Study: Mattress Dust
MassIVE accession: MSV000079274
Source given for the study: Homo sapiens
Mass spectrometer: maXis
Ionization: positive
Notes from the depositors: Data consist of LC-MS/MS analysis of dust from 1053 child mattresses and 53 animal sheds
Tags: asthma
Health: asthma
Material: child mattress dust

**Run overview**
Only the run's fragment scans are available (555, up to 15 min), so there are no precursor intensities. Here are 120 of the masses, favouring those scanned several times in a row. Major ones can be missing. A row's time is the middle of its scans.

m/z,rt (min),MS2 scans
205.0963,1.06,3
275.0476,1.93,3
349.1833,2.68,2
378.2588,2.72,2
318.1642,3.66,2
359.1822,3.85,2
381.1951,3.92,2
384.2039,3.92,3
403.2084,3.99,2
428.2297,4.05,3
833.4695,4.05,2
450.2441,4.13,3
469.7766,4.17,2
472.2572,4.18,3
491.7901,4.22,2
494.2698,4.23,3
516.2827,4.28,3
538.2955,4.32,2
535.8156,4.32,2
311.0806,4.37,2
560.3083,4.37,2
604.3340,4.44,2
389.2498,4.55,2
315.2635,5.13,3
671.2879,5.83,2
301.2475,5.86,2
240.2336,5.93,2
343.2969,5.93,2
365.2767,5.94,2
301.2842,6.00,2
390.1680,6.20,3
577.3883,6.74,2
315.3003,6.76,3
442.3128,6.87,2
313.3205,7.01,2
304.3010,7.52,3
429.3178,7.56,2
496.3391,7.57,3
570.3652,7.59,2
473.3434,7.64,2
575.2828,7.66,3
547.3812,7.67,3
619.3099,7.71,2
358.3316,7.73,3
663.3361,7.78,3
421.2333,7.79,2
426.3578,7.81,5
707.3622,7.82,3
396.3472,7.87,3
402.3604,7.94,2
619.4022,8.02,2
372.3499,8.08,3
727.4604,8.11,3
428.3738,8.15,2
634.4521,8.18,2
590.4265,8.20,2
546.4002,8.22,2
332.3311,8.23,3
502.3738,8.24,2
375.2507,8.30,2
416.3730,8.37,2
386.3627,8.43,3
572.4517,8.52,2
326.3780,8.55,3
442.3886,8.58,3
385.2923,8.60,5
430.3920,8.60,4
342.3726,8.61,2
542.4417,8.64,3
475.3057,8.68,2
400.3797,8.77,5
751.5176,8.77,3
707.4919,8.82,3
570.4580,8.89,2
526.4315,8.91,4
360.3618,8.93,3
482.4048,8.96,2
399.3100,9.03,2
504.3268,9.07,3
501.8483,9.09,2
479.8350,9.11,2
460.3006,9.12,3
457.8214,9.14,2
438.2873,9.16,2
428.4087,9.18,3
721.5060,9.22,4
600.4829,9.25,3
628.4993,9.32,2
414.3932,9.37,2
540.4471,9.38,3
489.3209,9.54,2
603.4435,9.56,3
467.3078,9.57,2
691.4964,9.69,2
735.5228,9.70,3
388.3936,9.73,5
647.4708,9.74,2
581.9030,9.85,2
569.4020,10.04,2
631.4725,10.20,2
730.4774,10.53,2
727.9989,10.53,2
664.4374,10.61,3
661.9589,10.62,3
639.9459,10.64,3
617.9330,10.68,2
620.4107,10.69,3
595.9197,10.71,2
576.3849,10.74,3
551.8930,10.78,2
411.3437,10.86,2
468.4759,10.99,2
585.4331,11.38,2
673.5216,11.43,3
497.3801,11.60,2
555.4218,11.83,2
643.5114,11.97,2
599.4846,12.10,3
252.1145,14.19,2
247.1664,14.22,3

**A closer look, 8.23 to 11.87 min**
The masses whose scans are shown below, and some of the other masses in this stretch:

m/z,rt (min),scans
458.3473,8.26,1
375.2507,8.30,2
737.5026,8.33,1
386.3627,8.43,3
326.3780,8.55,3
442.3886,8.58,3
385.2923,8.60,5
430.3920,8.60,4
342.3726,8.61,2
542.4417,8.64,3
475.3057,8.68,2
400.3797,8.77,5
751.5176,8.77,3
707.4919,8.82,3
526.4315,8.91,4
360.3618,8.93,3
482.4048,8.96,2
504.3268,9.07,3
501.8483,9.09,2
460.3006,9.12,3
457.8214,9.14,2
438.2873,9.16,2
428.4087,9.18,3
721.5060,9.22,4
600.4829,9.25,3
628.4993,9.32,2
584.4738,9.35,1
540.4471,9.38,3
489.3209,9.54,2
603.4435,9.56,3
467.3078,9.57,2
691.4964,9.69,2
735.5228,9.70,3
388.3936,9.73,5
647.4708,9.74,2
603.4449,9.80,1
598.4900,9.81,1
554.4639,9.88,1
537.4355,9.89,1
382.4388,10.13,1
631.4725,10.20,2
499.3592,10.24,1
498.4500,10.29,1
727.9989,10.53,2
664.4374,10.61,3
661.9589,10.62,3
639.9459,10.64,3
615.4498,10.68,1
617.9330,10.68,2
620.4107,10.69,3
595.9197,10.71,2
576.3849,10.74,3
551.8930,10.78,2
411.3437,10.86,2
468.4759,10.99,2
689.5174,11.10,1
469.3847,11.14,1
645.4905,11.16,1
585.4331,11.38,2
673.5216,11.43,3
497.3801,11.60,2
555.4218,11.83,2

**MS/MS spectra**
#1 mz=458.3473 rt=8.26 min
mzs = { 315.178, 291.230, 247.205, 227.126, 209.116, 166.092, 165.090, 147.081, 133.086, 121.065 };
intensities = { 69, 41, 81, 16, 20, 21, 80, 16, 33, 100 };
Likely formula C25H44O6 ([M+NH4]+, ion C25H48NO6+). (p = 0.96). Likely class: Benzene and substituted derivatives.
Fragment ions: 121.065: C8H9O+ | 147.081: C10H11O+ | 165.090: C10H13O2+ | 209.116: C12H17O3+ | 227.126: C12H19O4+ | 247.205: C17H27O+ | 315.178: C16H27O6+
Candidates for C25H44O6 [M+NH4]+, with the chance of each: CCCCCCC(C)(C)c1ccc(OCCOCCOCCOCCOCCO)cc1: 0.43 | CCCCCCCCCc1ccc(OCCOCCOCCOCCOCCO)cc1: 0.11 | CCCCCC(C)(CC)c1ccc(OCCOCCOCCOCCOCCO)cc1: 0.04 | CCC(C)CCC(CC)c1ccc(OCCOCCOCCOCCOCCO)cc1: 0.04 | something else: 0.38

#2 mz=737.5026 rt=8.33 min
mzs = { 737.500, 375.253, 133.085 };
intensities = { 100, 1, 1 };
Likely formula C36H74O13 ([M+Na]+, ion C36H74NaO13+). (p = 0.85). Likely class: Organooxygen compounds. This ion alone may not settle the call.
Fragment ions: 133.085: C6H13O3+ | 737.500: precursor

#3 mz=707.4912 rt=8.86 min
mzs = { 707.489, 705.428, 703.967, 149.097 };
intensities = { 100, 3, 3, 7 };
Likely formula C35H72O12 ([M+Na]+, ion C35H72NaO12+). (p = 0.91). Likely class: Organooxygen compounds. This ion alone may not settle the call.
Fragment ions: 149.097: C10H13O+ | 707.489: precursor

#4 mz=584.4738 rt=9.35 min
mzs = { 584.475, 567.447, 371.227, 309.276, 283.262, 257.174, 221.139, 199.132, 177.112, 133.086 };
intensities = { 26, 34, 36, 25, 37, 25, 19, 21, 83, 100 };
Likely formula C30H62O9 ([M+NH4]+, ion C30H66NO9+). (p = 0.96). Likely class: Organooxygen compounds.
Fragment ions: 133.086: C6H13O3+ | 177.112: C8H17O4+ | 199.132: C11H19O3+ | 221.139: C10H21O5+ | 257.174: C14H25O4+ | 283.262: C18H35O2+ | 309.276: C20H37O2+ | 371.227: C16H35O9+ | 567.447: C30H63O9+ loss of NH3
Candidates for C30H62O9 [M+NH4]+, with the chance of each: CCCCCCCCCCCCCCOCCOCCOCCOCCOCCOCCOCCOCCO: 0.52 | something else: 0.48

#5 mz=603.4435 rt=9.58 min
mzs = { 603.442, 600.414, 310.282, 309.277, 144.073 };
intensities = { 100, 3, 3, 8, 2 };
Best ion formula, uncertain: C31H64NaO9+. This scan alone may not settle the call.

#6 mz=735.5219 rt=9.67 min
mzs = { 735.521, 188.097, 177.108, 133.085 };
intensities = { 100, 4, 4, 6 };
Ion formula C37H76NaO12+; adduct and structure open. This ion alone may not settle the call.

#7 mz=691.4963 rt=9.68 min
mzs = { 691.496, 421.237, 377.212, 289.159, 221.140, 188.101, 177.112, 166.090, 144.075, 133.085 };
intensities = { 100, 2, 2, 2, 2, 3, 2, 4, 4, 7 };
Likely formula C35H72O11 ([M+Na]+, ion C35H72NaO11+).

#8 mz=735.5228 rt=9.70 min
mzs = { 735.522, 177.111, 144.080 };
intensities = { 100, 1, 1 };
Likely formula C37H76O12 ([M+Na]+, ion C37H76NaO12+). (p = 0.83). Likely class: Organooxygen compounds. This ion alone may not settle the call.
Fragment ions: 177.111: C8H17O4+ | 735.522: precursor

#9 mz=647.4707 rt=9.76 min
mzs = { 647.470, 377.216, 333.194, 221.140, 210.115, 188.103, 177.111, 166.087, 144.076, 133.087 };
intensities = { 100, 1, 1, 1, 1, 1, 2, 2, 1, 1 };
Likely formula C33H68O10 ([M+Na]+, ion C33H68NaO10+). (p = 0.76).
Fragment ions: 133.087: C6H13O3+ | 177.111: C8H17O4+ | 221.140: C10H21O5+ | 333.194: C16H29O7+ | 377.216: C16H34NaO8+ | 647.470: precursor
Candidates for C33H68O10 [M+Na]+, with the chance of each: CCCCCCCCCCCCCCCOCCOCCOCCOCCOCCOCCOCCOCCOCCO: 0.39 | CCCCCCCCCCCCCOCCOCCOCCOCCOCCOCCOCCOCCOCCOCC: 0.12 | CCCCCCCCCCCCOCC(C)OCC(C)OCC(C)OCCOCCOCCOCCOCCOCCO: 0.05 | something else: 0.44

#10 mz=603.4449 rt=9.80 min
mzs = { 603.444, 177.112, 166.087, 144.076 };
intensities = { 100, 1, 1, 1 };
Likely formula C31H64O9 ([M+Na]+, ion C31H64NaO9+). This scan alone may not settle the call. (p = 0.77).
Candidates for C31H64O9 [M+Na]+, with the chance of each: CCCCCCCCCCCCCOCCOCCOCCOCCOCCOCCOCCOCCOCC: 0.12 | CCCCCCCCCCCCCCCOCCOCCOCCOCCOCCOCCOCCOCCO: 0.04 | CCCCCCCCCCCCOCC(C)OCC(C)OCC(C)OCCOCCOCCOCCOCCO: 0.03 | something else: 0.81

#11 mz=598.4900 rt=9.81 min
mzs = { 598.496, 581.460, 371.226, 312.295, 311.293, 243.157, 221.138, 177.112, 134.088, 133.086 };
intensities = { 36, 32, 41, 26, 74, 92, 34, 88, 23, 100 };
Elutes with scan 10, and the two masses fit one molecule, C31H64O9, as [M+Na]+ there and [M+NH4]+ here. That would make the ion C31H68NO9+.
Fragment ions: 243.157: C13H23O4+ | 311.293: C20H39O2+ | 371.226: C16H35O9+ | 581.460: C31H65O9+ loss of NH3 | 598.496: precursor
Candidates for C31H64O9 [M+NH4]+, with the chance of each: CCCCCCCCCCCCCCCOCCOCCOCCOCCOCCOCCOCCOCCO: 0.39 | CC(C)CCCC(C)CCCC(C)CCOCCOCCOCCOCCOCCOCCOCCOCCO: 0.05 | something else: 0.56

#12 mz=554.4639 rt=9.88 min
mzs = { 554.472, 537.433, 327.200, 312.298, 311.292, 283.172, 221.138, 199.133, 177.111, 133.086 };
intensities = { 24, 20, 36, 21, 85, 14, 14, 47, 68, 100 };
Tentatively CCCCCCCCCCCCCCCOCCOCCOCCOCCOCCOCCOCCO or a related isomer (C29H60O8, [M+NH4]+). (p = 0.51). Likely class: Organooxygen compounds.
Fragment ions: 199.133: C11H19O3+ | 327.200: C14H31O8+ | 537.433: C29H61O8+ loss of NH3

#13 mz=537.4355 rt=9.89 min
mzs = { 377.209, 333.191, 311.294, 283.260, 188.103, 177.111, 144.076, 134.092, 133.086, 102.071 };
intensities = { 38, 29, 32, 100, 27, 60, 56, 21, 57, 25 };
Elutes with scan 12, and the two masses fit one molecule, C29H60O8, as [M+NH4]+ there and [M+H]+ here. The ion is then C29H61O8+.
Fragment ions: 283.260: C18H35O2+
Candidates for C29H60O8 [M+H]+, with the chance of each: CCCCCCCCCCCCCCCOCCOCCOCCOCCOCCOCCOCCO: 0.28 | CCCCCCCCCCCCCOCC(C)OCC(C)OCCOCCOCCOCCOCCO: 0.03 | something else: 0.69

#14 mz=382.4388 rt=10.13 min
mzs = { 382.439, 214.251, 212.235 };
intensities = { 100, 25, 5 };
Tentatively Didodecyl-dimethylammonium, CCCCCCCCCCCC[N+](C)(C)CCCCCCCCCCCC or a related isomer (C26H56N, [M]+). (p = 0.52).
Fragment ions: 212.235: C14H30N+ | 214.251: C14H32N+ | 382.439: precursor
Candidates for C26H56N [M]+, with the chance of each: Didodecyl-dimethylammonium, CCCCCCCCCCCC[N+](C)(C)CCCCCCCCCCCC: 0.46 | something else: 0.54

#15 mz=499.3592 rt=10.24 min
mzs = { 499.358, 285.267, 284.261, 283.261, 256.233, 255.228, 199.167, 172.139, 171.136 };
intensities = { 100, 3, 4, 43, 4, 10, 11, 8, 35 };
Likely formula C26H52O7 ([M+Na]+, ion C26H52NaO7+). (p = 0.77). Likely class: Fatty Acyls.
Fragment ions: 171.136: C10H19O2+ | 199.167: C12H23O2+ | 283.261: C18H35O2+ | 499.358: precursor
Candidates for C26H52O7 [M+Na]+, with the chance of each: CCCCCCCCCCCCCCCC(=O)OCCOCCOCCOCCOCCO: 0.46 | CCCCCCCCOCCOCCOCCOCCOCCOC(=O)CCCCCCC: 0.07 | something else: 0.47

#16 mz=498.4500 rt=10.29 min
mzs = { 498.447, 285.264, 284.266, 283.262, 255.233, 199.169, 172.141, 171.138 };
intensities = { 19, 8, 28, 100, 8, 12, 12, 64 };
Candidate ion formulas, none certain: C30H60NO4+ 0.51. Assuming C30H60NO4+: fragment formulas: 283.262 C18H35O2+, 255.233 C16H31O2+, 199.169 C12H23O2+, 171.138 C10H19O2+. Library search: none.

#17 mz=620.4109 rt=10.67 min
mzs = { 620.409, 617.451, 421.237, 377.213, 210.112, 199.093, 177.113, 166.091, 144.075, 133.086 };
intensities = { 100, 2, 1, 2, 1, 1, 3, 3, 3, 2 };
By mass alone: 144.075 C5H10N3O2+. No confident formula. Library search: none.

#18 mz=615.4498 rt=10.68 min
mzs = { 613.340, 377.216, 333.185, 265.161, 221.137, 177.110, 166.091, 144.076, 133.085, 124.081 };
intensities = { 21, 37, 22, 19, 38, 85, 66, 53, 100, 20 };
Likely formula C32H64O9 ([M+Na]+, ion C32H64NaO9+). This ion alone may not settle the call. (p = 0.74).
Fragment ions: 265.161: C19H21O+

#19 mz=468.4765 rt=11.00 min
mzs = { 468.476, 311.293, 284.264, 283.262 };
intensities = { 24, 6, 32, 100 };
Likely formula C30H62NO2 ([M]+, ion C30H62NO2+). (p = 0.83). Likely class: Fatty Acyls.
Fragment ions: 283.262: C18H35O2+ | 311.293: C20H39O2+ | 468.476: precursor
Candidates for C30H62NO2 [M]+, with the chance of each: CCCCCCCCCCCCCCCC(=O)OCC[N+](C)(C)CCCCCCCCCC (in silico): 0.12 | tributyl(2-hexadecanoyloxyethyl)azanium, CCCCCCCCCCCCCCCC(=O)OCC[N+](CCCC)(CCCC)CCCC: 0.11 | something else: 0.77

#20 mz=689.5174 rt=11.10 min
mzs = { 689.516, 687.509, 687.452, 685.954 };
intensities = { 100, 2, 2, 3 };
Best ion formula, uncertain: C38H74O8P+. This scan alone may not settle the call.

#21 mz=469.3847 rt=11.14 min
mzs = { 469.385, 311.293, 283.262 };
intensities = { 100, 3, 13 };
Tentatively 2-[2-[2-(2-octadecoxyethoxy)ethoxy]ethoxy]ethanol, CCCCCCCCCCCCCCCCCCOCCOCCOCCOCCO or a related isomer (C26H54O5, [M+Na]+). This ion alone may not settle the call. (p = 0.55).
Fragment ions: 283.262: C18H35O2+ | 311.293: C20H39O2+ | 469.385: precursor

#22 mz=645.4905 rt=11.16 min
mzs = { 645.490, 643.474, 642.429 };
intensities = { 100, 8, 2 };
Best ion formula, uncertain: C34H70NaO9+. This ion alone may not settle the call.

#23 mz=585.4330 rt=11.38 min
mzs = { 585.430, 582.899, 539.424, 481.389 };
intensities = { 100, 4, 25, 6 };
Best ion formula, uncertain: C31H62NaO8+. (p = 0.52).
Fragment ions: 539.424: C30H60NaO6+ loss of CH2O2 | 585.430: precursor

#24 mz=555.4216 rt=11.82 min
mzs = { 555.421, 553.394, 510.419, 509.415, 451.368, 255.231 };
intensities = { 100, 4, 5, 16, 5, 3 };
Precursor loses CH2O2 to 509.415. Candidate ion formulas, none certain: C34H55N2O4+ 0.08. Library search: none.

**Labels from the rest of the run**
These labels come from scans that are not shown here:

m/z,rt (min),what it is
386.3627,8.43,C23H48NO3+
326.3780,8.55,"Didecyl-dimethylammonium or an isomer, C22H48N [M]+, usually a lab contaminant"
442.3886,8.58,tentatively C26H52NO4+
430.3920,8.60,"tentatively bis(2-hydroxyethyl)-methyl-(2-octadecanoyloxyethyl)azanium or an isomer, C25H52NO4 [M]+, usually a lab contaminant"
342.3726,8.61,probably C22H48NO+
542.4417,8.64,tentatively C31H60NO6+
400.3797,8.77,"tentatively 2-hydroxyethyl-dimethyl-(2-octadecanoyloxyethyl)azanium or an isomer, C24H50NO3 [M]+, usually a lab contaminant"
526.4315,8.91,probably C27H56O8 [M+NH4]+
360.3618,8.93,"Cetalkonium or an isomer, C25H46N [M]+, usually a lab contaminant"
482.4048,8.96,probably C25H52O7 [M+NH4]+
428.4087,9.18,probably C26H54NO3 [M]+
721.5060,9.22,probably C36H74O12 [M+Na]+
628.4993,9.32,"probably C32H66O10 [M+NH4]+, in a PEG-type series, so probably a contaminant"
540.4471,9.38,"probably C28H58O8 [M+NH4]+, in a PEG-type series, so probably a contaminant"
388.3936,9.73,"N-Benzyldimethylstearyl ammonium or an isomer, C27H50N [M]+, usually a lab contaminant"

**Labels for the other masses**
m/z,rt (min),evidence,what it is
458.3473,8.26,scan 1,"probably C25H44O6 [M+NH4]+, in a PEG-type series, so probably a contaminant"
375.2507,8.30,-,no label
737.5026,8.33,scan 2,probably C36H74O13 [M+Na]+
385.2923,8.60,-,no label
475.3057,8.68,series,"likely a PEG-type polymer or detergent, one of a series 44.026 Da apart in neutral mass"
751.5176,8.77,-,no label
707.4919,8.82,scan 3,probably C35H72O12 [M+Na]+
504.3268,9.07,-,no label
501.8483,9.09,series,"likely a PEG-type polymer or detergent, one of a series 44.026 Da apart in neutral mass"
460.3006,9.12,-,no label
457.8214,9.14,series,"likely a PEG-type polymer or detergent, one of a series 44.026 Da apart in neutral mass"
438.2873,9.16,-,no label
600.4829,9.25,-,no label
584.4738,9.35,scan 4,"probably C30H62O9 [M+NH4]+, in a PEG-type series, so probably a contaminant"
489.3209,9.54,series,"likely a PEG-type polymer or detergent, one of a series 44.026 Da apart in neutral mass"
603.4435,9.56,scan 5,tentatively C31H64NaO9+
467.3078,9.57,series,"likely a PEG-type polymer or detergent, one of a series 44.026 Da apart in neutral mass"
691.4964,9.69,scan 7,probably C35H72O11 [M+Na]+
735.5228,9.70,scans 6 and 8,probably C37H76O12 [M+Na]+
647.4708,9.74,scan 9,probably C33H68O10 [M+Na]+
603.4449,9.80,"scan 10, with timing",probably [M+Na]+ of the molecule that gives 598.4900 (C31H64O9)
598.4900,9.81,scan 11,probably C31H64O9 [M+NH4]+
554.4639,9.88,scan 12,"tentatively CCCCCCCCCCCCCCCOCCOCCOCCOCCOCCOCCOCCO or an isomer, C29H60O8 [M+NH4]+, usually a lab contaminant"
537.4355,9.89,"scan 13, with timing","probably [M+H]+ of the molecule that gives 554.4639 (tentatively CCCCCCCCCCCCCCCOCCOCCOCCOCCOCCOCCOCCO or an isomer), usually a lab contaminant"
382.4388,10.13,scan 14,"tentatively Didodecyl-dimethylammonium or an isomer, C26H56N [M]+, usually a lab contaminant"
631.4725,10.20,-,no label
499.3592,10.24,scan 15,probably C26H52O7 [M+Na]+
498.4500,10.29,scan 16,no label
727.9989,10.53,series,"likely a PEG-type polymer or detergent, one of a series 44.026 Da apart in neutral mass"
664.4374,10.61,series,"likely a PEG-type polymer or detergent, one of a series 44.026 Da apart in neutral mass"
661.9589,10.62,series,"likely a PEG-type polymer or detergent, one of a series 44.026 Da apart in neutral mass"
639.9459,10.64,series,"likely a PEG-type polymer or detergent, one of a series 44.026 Da apart in neutral mass"
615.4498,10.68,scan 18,probably C32H64O9 [M+Na]+
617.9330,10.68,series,"likely a PEG-type polymer or detergent, one of a series 44.026 Da apart in neutral mass"
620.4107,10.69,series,"likely a PEG-type polymer or detergent, one of a series 44.026 Da apart in neutral mass"
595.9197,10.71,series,"likely a PEG-type polymer or detergent, one of a series 44.026 Da apart in neutral mass"
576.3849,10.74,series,"likely a PEG-type polymer or detergent, one of a series 44.026 Da apart in neutral mass"
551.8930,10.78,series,"likely a PEG-type polymer or detergent, one of a series 44.026 Da apart in neutral mass"
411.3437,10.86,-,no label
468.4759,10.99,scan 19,probably C30H62NO2 [M]+
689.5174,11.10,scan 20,tentatively C38H74O8P+
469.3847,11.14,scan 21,"tentatively 2-[2-[2-(2-octadecoxyethoxy)ethoxy]ethoxy]ethanol or an isomer, C26H54O5 [M+Na]+, usually a lab contaminant"
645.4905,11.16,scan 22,tentatively C34H70NaO9+
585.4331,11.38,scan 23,tentatively C31H62NaO8+
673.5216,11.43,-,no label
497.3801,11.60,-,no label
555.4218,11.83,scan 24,no label

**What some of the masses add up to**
- At 9.81 min, 2 masses probably come from one molecule, C31H64O9: 598.4900 [M+NH4]+ and 603.4449 [M+Na]+.
- At 9.88 min, 2 masses probably come from one molecule, tentatively CCCCCCCCCCCCCCCOCCOCCOCCOCCOCCOCCOCCO or an isomer (C29H60O8), usually a lab contaminant: 554.4639 [M+NH4]+ and 537.4355 [M+H]+.